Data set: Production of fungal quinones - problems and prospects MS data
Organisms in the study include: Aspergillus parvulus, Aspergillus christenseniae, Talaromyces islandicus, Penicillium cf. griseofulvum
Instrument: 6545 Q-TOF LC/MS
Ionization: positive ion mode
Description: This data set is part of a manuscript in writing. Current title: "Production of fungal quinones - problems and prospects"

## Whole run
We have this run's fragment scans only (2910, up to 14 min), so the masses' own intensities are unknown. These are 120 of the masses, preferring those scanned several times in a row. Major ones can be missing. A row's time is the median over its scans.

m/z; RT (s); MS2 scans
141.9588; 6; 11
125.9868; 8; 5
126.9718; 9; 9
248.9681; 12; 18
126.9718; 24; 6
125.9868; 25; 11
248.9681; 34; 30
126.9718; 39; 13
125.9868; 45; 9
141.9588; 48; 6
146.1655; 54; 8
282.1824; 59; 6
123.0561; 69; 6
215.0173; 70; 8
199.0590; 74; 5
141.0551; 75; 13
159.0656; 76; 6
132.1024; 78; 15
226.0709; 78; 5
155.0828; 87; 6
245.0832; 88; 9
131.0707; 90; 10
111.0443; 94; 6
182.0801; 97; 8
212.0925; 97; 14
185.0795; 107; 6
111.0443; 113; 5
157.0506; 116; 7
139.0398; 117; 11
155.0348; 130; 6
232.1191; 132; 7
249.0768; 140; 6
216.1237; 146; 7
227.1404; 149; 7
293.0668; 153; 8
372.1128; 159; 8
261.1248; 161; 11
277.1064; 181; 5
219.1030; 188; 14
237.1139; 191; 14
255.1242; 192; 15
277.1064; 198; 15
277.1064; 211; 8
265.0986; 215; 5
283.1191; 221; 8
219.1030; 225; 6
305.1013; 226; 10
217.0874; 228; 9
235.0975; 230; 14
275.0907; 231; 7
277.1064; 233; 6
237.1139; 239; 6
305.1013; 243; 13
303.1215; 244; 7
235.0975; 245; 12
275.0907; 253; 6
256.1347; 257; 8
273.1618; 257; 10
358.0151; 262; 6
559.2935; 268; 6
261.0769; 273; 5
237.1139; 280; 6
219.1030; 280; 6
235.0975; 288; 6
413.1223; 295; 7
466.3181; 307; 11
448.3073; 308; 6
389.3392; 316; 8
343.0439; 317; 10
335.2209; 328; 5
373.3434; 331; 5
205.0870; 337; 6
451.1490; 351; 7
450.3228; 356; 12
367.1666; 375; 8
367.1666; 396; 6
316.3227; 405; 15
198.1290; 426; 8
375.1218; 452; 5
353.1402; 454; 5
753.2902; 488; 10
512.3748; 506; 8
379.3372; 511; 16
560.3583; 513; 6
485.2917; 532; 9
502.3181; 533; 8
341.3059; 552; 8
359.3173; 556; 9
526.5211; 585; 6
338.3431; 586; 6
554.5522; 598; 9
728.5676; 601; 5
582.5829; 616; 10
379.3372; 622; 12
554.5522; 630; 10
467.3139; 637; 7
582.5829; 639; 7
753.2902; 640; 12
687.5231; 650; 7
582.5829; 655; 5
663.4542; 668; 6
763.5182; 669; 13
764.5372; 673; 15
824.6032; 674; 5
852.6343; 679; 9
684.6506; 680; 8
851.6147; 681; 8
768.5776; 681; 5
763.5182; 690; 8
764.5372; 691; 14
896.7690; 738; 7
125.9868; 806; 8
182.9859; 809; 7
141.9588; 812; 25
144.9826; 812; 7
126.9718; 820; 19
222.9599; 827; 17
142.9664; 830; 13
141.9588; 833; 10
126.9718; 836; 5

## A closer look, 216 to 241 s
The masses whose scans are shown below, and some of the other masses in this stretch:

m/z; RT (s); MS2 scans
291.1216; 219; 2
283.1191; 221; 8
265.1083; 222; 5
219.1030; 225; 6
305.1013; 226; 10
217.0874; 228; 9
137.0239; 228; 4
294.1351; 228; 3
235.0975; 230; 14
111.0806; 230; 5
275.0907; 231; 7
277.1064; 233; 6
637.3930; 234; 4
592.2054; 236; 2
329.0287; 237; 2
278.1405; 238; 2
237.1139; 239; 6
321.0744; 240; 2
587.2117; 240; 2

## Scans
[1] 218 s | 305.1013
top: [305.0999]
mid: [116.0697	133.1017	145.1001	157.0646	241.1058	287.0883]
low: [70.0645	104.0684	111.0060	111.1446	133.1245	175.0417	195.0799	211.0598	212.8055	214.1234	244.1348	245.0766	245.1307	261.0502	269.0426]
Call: Ion C14H18NaO6+, likely [M+Na]+ of C14H18O6; structure open. This ion alone may not settle the call.
Peak assignments:
  133.1017: C10H13+ (C4H5NaO6 lost)
  145.1001: C11H13+ (C3H5NaO6 lost)
  157.0646: C11H9O+
  211.0598: C10H11O5+ (C4H7NaO lost)
  241.1058: C12H17O5+ (C2HNaO lost)
  245.0766: C12H14NaO4+ (C2H4O2 lost)
  287.0883: C14H16NaO5+ (H2O lost)
  305.0999: C14H18NaO6+ precursor

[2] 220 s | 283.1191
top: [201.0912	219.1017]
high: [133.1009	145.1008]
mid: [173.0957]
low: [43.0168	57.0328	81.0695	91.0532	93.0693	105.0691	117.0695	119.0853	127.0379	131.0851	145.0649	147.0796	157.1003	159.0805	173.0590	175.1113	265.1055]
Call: Comes out with scan 1, and the two masses fit one molecule, C14H18O6, as [M+Na]+ there and [M+H]+ here. That would make the ion C14H19O6+.
Peak assignments:
  93.0693: C7H9+ (C7H10O6 lost)
  105.0691: C8H9+ (C6H10O6 lost)
  117.0695: C9H9+ (C5H10O6 lost)
  127.0379: C6H7O3+ (C8H12O3 lost)
  131.0851: C10H11+ (C4H8O6 lost)
  133.1009: C10H13+ (C4H6O6 lost)
  145.0649: C10H9O+ (C4H10O5 lost)
  145.1008: C11H13+ (C3H6O6 lost)
  173.0590: C11H9O2+
  173.0957: C12H13O+ (C2H6O5 lost)
  175.1113: C12H15O+ (C2H4O5 lost)
  201.0912: C13H13O2+
  219.1017: C13H15O3+ (CH2O2 + H2O lost)

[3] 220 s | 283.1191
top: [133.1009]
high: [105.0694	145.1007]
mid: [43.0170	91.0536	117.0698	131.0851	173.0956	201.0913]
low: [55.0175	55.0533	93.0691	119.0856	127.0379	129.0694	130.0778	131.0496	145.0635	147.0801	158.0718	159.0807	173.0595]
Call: Elutes with scan 1, and together they fit one molecule, C14H18O6, as [M+Na]+ there and [M+H]+ here. That would make the ion C14H19O6+.
Peak assignments:
  43.0170: C2H3O+
  55.0175: C3H3O+
  91.0536: C7H7+ (C7H12O6 lost)
  93.0691: C7H9+ (C7H10O6 lost)
  105.0694: C8H9+ (C6H10O6 lost)
  117.0698: C9H9+ (C5H10O6 lost)
  119.0856: C9H11+ (C5H8O6 lost)
  131.0851: C10H11+ (C4H8O6 lost)
  133.1009: C10H13+ (C4H6O6 lost)
  145.0635: C10H9O+ (C4H10O5 lost)
  145.1007: C11H13+ (C3H6O6 lost)
  147.0801: C10H11O+ (C4H8O5 lost)
  173.0956: C12H13O+ (C2H6O5 lost)
  201.0913: C13H13O2+

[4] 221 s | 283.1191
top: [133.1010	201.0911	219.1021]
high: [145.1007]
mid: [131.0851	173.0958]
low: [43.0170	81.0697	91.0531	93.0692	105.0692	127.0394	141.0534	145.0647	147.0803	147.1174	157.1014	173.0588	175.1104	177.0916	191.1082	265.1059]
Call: Comes out with scan 1, and together they fit one molecule, C14H18O6, as [M+Na]+ there and [M+H]+ here. That would make the ion C14H19O6+.
Peak assignments:
  91.0531: C7H7+ (C7H12O6 lost)
  105.0692: C8H9+ (C6H10O6 lost)
  127.0394: C6H7O3+ (C8H12O3 lost)
  131.0851: C10H11+ (C4H8O6 lost)
  133.1010: C10H13+ (C4H6O6 lost)
  145.1007: C11H13+ (C3H6O6 lost)
  147.0803: C10H11O+ (C4H8O5 lost)
  173.0958: C12H13O+ (C2H6O5 lost)
  175.1104: C12H15O+ (C2H4O5 lost)
  201.0911: C13H13O2+
  219.1021: C13H15O3+ (CH2O2 + H2O lost)

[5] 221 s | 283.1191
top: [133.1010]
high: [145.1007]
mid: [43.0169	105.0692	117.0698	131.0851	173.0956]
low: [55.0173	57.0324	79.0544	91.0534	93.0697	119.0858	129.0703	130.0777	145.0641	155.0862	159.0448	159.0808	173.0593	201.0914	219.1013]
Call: Comes out with scan 1, and together they fit one molecule, C14H18O6, as [M+Na]+ there and [M+H]+ here. So this ion is probably C14H19O6+.
Peak assignments:
  43.0169: C2H3O+
  55.0173: C3H3O+
  57.0324: C3H5O+
  91.0534: C7H7+ (C7H12O6 lost)
  93.0697: C7H9+ (C7H10O6 lost)
  105.0692: C8H9+ (C6H10O6 lost)
  117.0698: C9H9+ (C5H10O6 lost)
  119.0858: C9H11+ (C5H8O6 lost)
  131.0851: C10H11+ (C4H8O6 lost)
  133.1010: C10H13+ (C4H6O6 lost)
  145.0641: C10H9O+ (C4H10O5 lost)
  145.1007: C11H13+ (C3H6O6 lost)
  173.0593: C11H9O2+
  173.0956: C12H13O+ (C2H6O5 lost)
  201.0914: C13H13O2+

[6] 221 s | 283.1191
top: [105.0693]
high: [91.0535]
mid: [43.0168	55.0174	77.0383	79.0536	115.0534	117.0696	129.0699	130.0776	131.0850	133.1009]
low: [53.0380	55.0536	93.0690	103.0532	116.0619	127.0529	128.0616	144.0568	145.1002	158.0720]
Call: Appears at about the same time as scan 1, and the two masses fit one molecule, C14H18O6, as [M+Na]+ there and [M+H]+ here. That would make the ion C14H19O6+.
Peak assignments:
  43.0168: C2H3O+
  53.0380: C4H5+
  55.0174: C3H3O+
  55.0536: C4H7+
  77.0383: C6H5+
  79.0536: C6H7+
  91.0535: C7H7+ (C7H12O6 lost)
  93.0690: C7H9+ (C7H10O6 lost)
  103.0532: C8H7+ (C6H12O6 lost)
  105.0693: C8H9+ (C6H10O6 lost)
  115.0534: C9H7+ (C5H12O6 lost)
  117.0696: C9H9+ (C5H10O6 lost)
  127.0529: C10H7+
  129.0699: C10H9+ (C4H10O6 lost)
  130.0776: C10H10+•
  131.0850: C10H11+ (C4H8O6 lost)
  133.1009: C10H13+ (C4H6O6 lost)
  145.1002: C11H13+ (C3H6O6 lost)

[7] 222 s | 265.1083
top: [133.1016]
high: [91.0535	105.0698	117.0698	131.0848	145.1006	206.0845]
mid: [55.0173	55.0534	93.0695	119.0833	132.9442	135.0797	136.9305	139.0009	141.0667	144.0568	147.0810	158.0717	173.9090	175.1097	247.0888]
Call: Composition C14H17O5+; not identified further.
Peak assignments:
  55.0173: C3H3O+
  55.0534: C4H7+
  91.0535: C7H7+ (C7H10O5 lost)
  93.0695: C7H9+ (C7H8O5 lost)
  105.0698: C8H9+ (C6H8O5 lost)
  117.0698: C9H9+ (C5H8O5 lost)
  131.0848: C10H11+ (C4H6O5 lost)
  133.1016: C10H13+ (C4H4O5 lost)
  135.0797: C9H11O+ (C5H6O4 lost)
  144.0568: C10H8O+•
  145.1006: C11H13+ (C3H4O5 lost)
  158.0717: C11H10O+•

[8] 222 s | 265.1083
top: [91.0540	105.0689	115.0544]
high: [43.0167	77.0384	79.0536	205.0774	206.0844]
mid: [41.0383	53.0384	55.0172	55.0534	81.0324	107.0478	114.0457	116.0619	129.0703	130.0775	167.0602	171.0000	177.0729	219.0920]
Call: Composition C14H17O5+; not identified further.
Peak assignments:
  41.0383: C3H5+
  43.0167: C2H3O+
  53.0384: C4H5+
  55.0172: C3H3O+
  55.0534: C4H7+
  77.0384: C6H5+ (C8H12O5 lost)
  79.0536: C6H7+ (C8H10O5 lost)
  81.0324: C5H5O+ (C9H12O4 lost)
  91.0540: C7H7+ (C7H10O5 lost)
  105.0689: C8H9+ (C6H8O5 lost)
  107.0478: C7H7O+ (C7H10O4 lost)
  114.0457: C9H6+•
  115.0544: C9H7+ (C5H10O5 lost)
  116.0619: C9H8+•
  129.0703: C10H9+ (C4H8O5 lost)
  130.0775: C10H10+•

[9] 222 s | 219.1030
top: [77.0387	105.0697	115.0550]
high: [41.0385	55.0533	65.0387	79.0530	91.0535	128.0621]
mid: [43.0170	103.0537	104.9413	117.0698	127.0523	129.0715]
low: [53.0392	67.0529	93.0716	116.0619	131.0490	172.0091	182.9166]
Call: Composition C13H15O3+; not identified further.
Peak assignments:
  41.0385: C3H5+ (C10H10O3 lost)
  43.0170: C2H3O+ (C11H12O2 lost)
  53.0392: C4H5+ (C9H10O3 lost)
  55.0533: C4H7+ (C9H8O3 lost)
  65.0387: C5H5+ (C8H10O3 lost)
  77.0387: C6H5+ (C7H10O3 lost)
  79.0530: C6H7+ (C7H8O3 lost)
  91.0535: C7H7+ (C6H8O3 lost)
  103.0537: C8H7+ (C5H8O3 lost)
  105.0697: C8H9+ (C5H6O3 lost)
  117.0698: C9H9+ (C4H6O3 lost)
  128.0621: C10H8+•
  131.0490: C9H7O+ (C4H8O2 lost)

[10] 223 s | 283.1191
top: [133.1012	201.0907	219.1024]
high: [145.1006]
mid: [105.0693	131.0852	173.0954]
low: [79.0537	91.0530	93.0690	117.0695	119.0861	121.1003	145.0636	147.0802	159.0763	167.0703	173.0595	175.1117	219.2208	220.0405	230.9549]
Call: Elutes with scan 1, and the two masses fit one molecule, C14H18O6, as [M+Na]+ there and [M+H]+ here. So this ion is probably C14H19O6+.
Peak assignments:
  79.0537: C6H7+
  105.0693: C8H9+ (C6H10O6 lost)
  119.0861: C9H11+ (C5H8O6 lost)
  131.0852: C10H11+ (C4H8O6 lost)
  133.1012: C10H13+ (C4H6O6 lost)
  145.0636: C10H9O+ (C4H10O5 lost)
  145.1006: C11H13+ (C3H6O6 lost)
  173.0595: C11H9O2+
  173.0954: C12H13O+ (C2H6O5 lost)
  201.0907: C13H13O2+

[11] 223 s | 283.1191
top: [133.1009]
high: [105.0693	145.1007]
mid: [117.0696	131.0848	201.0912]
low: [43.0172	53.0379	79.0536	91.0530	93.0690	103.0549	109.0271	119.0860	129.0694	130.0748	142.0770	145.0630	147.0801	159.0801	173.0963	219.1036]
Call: Elutes with scan 1, and the two masses fit one molecule, C14H18O6, as [M+Na]+ there and [M+H]+ here. That would make the ion C14H19O6+.
Peak assignments:
  43.0172: C2H3O+
  53.0379: C4H5+
  91.0530: C7H7+ (C7H12O6 lost)
  105.0693: C8H9+ (C6H10O6 lost)
  117.0696: C9H9+ (C5H10O6 lost)
  119.0860: C9H11+ (C5H8O6 lost)
  129.0694: C10H9+ (C4H10O6 lost)
  131.0848: C10H11+ (C4H8O6 lost)
  133.1009: C10H13+ (C4H6O6 lost)
  145.1007: C11H13+ (C3H6O6 lost)
  147.0801: C10H11O+ (C4H8O5 lost)
  159.0801: C11H11O+ (C3H8O5 lost)
  173.0963: C12H13O+ (C2H6O5 lost)
  201.0912: C13H13O2+

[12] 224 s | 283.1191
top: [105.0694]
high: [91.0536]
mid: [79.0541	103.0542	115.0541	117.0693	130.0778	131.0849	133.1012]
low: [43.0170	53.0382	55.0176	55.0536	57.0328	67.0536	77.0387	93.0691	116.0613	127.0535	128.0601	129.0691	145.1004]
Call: Comes out with scan 1, and the two masses fit one molecule, C14H18O6, as [M+Na]+ there and [M+H]+ here. That would make the ion C14H19O6+.
Peak assignments:
  43.0170: C2H3O+
  53.0382: C4H5+
  55.0176: C3H3O+
  55.0536: C4H7+
  57.0328: C3H5O+
  67.0536: C5H7+
  77.0387: C6H5+
  79.0541: C6H7+
  91.0536: C7H7+ (C7H12O6 lost)
  93.0691: C7H9+ (C7H10O6 lost)
  103.0542: C8H7+ (C6H12O6 lost)
  105.0694: C8H9+ (C6H10O6 lost)
  115.0541: C9H7+ (C5H12O6 lost)
  117.0693: C9H9+ (C5H10O6 lost)
  127.0535: C10H7+
  129.0691: C10H9+ (C4H10O6 lost)
  130.0778: C10H10+•
  131.0849: C10H11+ (C4H8O6 lost)
  133.1012: C10H13+ (C4H6O6 lost)
  145.1004: C11H13+ (C3H6O6 lost)

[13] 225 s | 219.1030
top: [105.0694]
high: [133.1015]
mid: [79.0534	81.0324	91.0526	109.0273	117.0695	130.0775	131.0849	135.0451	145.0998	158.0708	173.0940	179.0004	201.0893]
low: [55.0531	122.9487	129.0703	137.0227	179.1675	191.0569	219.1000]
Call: Composition C13H15O3+; not identified further.
Peak assignments:
  55.0531: C4H7+ (C9H8O3 lost)
  79.0534: C6H7+ (C7H8O3 lost)
  81.0324: C5H5O+ (C8H10O2 lost)
  105.0694: C8H9+ (C5H6O3 lost)
  109.0273: C6H5O2+ (C7H10O lost)
  117.0695: C9H9+ (C4H6O3 lost)
  129.0703: C10H9+ (C3H6O3 lost)
  130.0775: C10H10+•
  131.0849: C10H11+ (C3H4O3 lost)
  133.1015: C10H13+ (C3H2O3 lost)
  137.0227: C7H5O3+ (C6H10 lost)
  145.0998: C11H13+ (C2H2O3 lost)
  201.0893: C13H13O2+ (H2O lost)
  219.1000: C13H15O3+ precursor

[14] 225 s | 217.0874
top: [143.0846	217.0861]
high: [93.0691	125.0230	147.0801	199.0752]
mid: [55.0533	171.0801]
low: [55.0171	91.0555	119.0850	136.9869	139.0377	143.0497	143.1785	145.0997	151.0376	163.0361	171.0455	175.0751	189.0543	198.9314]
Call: Composition C13H13O3+; not identified further.
Peak assignments:
  55.0171: C3H3O+ (C10H10O2 lost)
  55.0533: C4H7+ (C9H6O3 lost)
  93.0691: C7H9+ (C6H4O3 lost)
  119.0850: C9H11+ (C4H2O3 lost)
  125.0230: C6H5O3+ (C7H8 lost)
  139.0377: C7H7O3+ (C6H6 lost)
  143.0846: C11H11+ (C2H2O3 lost)
  147.0801: C10H11O+ (C3H2O2 lost)
  151.0376: C8H7O3+ (C5H6 lost)
  171.0801: C12H11O+ (CH2O2 lost)
  175.0751: C11H11O2+ (C2H2O lost)
  189.0543: C11H9O3+ (C2H4 lost)
  199.0752: C13H11O2+ (H2O lost)
  217.0861: C13H13O3+ precursor

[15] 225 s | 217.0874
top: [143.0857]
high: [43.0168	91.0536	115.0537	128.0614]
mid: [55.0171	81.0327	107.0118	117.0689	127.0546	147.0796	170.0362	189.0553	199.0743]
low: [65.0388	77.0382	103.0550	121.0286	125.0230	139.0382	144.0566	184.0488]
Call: Composition C13H13O3+; not identified further.
Peak assignments:
  43.0168: C2H3O+ (C11H10O2 lost)
  55.0171: C3H3O+ (C10H10O2 lost)
  65.0388: C5H5+ (C8H8O3 lost)
  77.0382: C6H5+ (C7H8O3 lost)
  81.0327: C5H5O+ (C8H8O2 lost)
  91.0536: C7H7+ (C6H6O3 lost)
  115.0537: C9H7+ (C4H6O3 lost)
  117.0689: C9H9+ (C4H4O3 lost)
  121.0286: C7H5O2+ (C6H8O lost)
  125.0230: C6H5O3+ (C7H8 lost)
  127.0546: C10H7+ (C3H6O3 lost)
  128.0614: C10H8+•
  139.0382: C7H7O3+ (C6H6 lost)
  143.0857: C11H11+ (C2H2O3 lost)
  147.0796: C10H11O+ (C3H2O2 lost)
  170.0362: C11H6O2+•
  199.0743: C13H11O2+ (H2O lost)

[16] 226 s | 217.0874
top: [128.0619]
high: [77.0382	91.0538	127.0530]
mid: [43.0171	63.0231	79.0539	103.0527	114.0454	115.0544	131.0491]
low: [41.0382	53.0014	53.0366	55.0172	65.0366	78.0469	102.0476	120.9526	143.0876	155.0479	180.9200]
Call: Composition C13H13O3+; not identified further.
Peak assignments:
  41.0382: C3H5+ (C10H8O3 lost)
  43.0171: C2H3O+ (C11H10O2 lost)
  53.0014: C3HO+ (C10H12O2 lost)
  55.0172: C3H3O+ (C10H10O2 lost)
  63.0231: C5H3+ (C8H10O3 lost)
  77.0382: C6H5+ (C7H8O3 lost)
  79.0539: C6H7+ (C7H6O3 lost)
  91.0538: C7H7+ (C6H6O3 lost)
  114.0454: C9H6+•
  115.0544: C9H7+ (C4H6O3 lost)
  127.0530: C10H7+ (C3H6O3 lost)
  128.0619: C10H8+•
  131.0491: C9H7O+ (C4H6O2 lost)
  155.0479: C11H7O+ (C2H6O2 lost)

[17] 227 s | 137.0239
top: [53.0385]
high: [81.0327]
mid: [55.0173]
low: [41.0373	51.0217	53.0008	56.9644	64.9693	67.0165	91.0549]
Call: Composition C7H5O3+; not identified further.
Peak assignments:
  53.0385: C4H5+ (C3O3 lost)
  55.0173: C3H3O+ (C4H2O2 lost)
  81.0327: C5H5O+ (C2O2 lost)
Possible structures for C7H4O3 [M+H]+ (probability):
  0.07 2,5-dihydroxybicyclo[4.1.0]hepta-1,3,5-trien-7-one, O=c1c2c(O)ccc(O)c12
  0.05 furo[2,3-b]pyran-6-one, O=c1ccc2ccoc2o1
  0.04 O=c1ccoc2ccoc12 (in silico)
  0.03 furo[3,4-b]pyran-4-one, O=c1ccoc2cocc12
  0.81 something else

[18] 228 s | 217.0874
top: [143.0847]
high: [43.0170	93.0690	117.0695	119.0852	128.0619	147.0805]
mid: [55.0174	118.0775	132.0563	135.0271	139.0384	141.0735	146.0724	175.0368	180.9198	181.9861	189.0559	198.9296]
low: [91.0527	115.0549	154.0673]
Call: Composition C13H13O3+; not identified further.
Peak assignments:
  43.0170: C2H3O+ (C11H10O2 lost)
  55.0174: C3H3O+ (C10H10O2 lost)
  93.0690: C7H9+ (C6H4O3 lost)
  117.0695: C9H9+ (C4H4O3 lost)
  118.0775: C9H10+•
  119.0852: C9H11+ (C4H2O3 lost)
  128.0619: C10H8+•
  132.0563: C9H8O+•
  139.0384: C7H7O3+ (C6H6 lost)
  143.0847: C11H11+ (C2H2O3 lost)
  146.0724: C10H10O+•
  147.0805: C10H11O+ (C3H2O2 lost)

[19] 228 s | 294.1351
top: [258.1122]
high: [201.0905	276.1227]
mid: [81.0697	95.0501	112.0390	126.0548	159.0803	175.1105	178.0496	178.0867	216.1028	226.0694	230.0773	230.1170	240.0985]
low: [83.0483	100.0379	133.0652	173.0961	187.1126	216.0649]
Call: Ion C15H20NO5+, likely [M+H]+ of C15H19NO5; structure open.
Peak assignments:
  81.0697: C6H9+
  83.0483: C5H7O+
  112.0390: C5H6NO2+ (C10H14O3 lost)
  126.0548: C6H8NO2+ (C9H12O3 lost)
  133.0652: C9H9O+ (C6H11NO4 lost)
  159.0803: C11H11O+ (C4H9NO4 lost)
  173.0961: C12H13O+ (C3H7NO4 lost)
  175.1105: C12H15O+ (C3H5NO4 lost)
  178.0496: C9H8NO3+ (C6H12O2 lost)
  178.0867: C10H12NO2+ (C5H8O3 lost)
  201.0905: C13H13O2+ (C2H7NO3 lost)
  216.0649: C12H10NO3+
  226.0694: C10H12NO5+ (C5H8 lost)
  230.1170: C14H16NO2+ (CH2O2 + H2O lost)
  240.0985: C12H16O5+•
  258.1122: C15H16NO3+ (2 H2O lost)
  276.1227: C15H18NO4+ (H2O lost)

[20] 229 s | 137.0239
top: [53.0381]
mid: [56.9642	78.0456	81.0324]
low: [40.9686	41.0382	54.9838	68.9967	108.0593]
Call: Composition C7H5O3+; not identified further.
Peak assignments:
  53.0381: C4H5+ (C3O3 lost)
  68.9967: C3HO2+ (C4H4O lost)
  81.0324: C5H5O+ (C2O2 lost)
Possible structures for C7H4O3 [M+H]+ (probability):
  0.07 2,5-dihydroxybicyclo[4.1.0]hepta-1,3,5-trien-7-one, O=c1c2c(O)ccc(O)c12
  0.05 furo[2,3-b]pyran-6-one, O=c1ccc2ccoc2o1
  0.04 O=c1ccoc2ccoc12 (in silico)
  0.03 furo[3,4-b]pyran-4-one, O=c1ccoc2cocc12
  0.81 something else

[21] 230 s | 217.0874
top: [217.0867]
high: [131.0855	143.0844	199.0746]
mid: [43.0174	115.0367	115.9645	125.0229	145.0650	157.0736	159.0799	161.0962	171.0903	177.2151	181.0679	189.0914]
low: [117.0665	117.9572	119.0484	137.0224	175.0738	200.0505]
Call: Composition C13H13O3+; not identified further.
Peak assignments:
  43.0174: C2H3O+ (C11H10O2 lost)
  119.0484: C8H7O+ (C5H6O2 lost)
  125.0229: C6H5O3+ (C7H8 lost)
  131.0855: C10H11+ (C3H2O3 lost)
  137.0224: C7H5O3+ (C6H8 lost)
  143.0844: C11H11+ (C2H2O3 lost)
  145.0650: C10H9O+ (C3H4O2 lost)
  159.0799: C11H11O+ (C2H2O2 lost)
  161.0962: C11H13O+ (C2O2 lost)
  175.0738: C11H11O2+ (C2H2O lost)
  189.0914: C12H13O2+ (CO lost)
  199.0746: C13H11O2+ (H2O lost)
  217.0867: C13H13O3+ precursor

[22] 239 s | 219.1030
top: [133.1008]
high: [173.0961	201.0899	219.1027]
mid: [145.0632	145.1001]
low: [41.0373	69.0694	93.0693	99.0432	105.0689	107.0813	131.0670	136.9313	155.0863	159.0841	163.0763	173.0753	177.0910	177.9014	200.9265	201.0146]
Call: Composition C13H15O3+; not identified further.
Peak assignments:
  93.0693: C7H9+ (C6H6O3 lost)
  99.0432: C5H7O2+ (C8H8O lost)
  105.0689: C8H9+ (C5H6O3 lost)
  133.1008: C10H13+ (C3H2O3 lost)
  145.1001: C11H13+ (C2H2O3 lost)
  173.0961: C12H13O+ (CH2O2 lost)
  177.0910: C11H13O2+ (C2H2O lost)
  201.0899: C13H13O2+ (H2O lost)
  219.1027: C13H15O3+ precursor

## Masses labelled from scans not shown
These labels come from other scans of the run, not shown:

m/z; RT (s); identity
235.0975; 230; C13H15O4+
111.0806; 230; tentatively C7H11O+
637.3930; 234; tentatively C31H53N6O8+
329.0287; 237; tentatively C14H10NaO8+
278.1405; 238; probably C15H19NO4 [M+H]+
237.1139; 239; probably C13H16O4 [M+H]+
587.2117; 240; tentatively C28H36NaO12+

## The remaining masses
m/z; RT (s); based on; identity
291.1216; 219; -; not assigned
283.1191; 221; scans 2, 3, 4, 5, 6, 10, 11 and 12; probably C14H18O6 [M+H]+
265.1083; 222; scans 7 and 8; C14H17O5+
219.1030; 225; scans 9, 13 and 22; C13H15O3+
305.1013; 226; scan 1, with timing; probably [M+Na]+ of the molecule that gives 283.1191 (C14H18O6)
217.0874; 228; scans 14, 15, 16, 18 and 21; C13H13O3+
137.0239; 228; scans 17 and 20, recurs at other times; C7H5O3+ (perhaps background, or a peak's tail)
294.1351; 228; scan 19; probably C15H19NO5 [M+H]+
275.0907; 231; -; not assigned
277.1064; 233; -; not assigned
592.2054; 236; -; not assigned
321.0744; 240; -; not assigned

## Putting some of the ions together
- At 221 s, 2 masses probably come from one molecule, C14H18O6: 283.1191 [M+H]+ and 305.1013 [M+Na]+.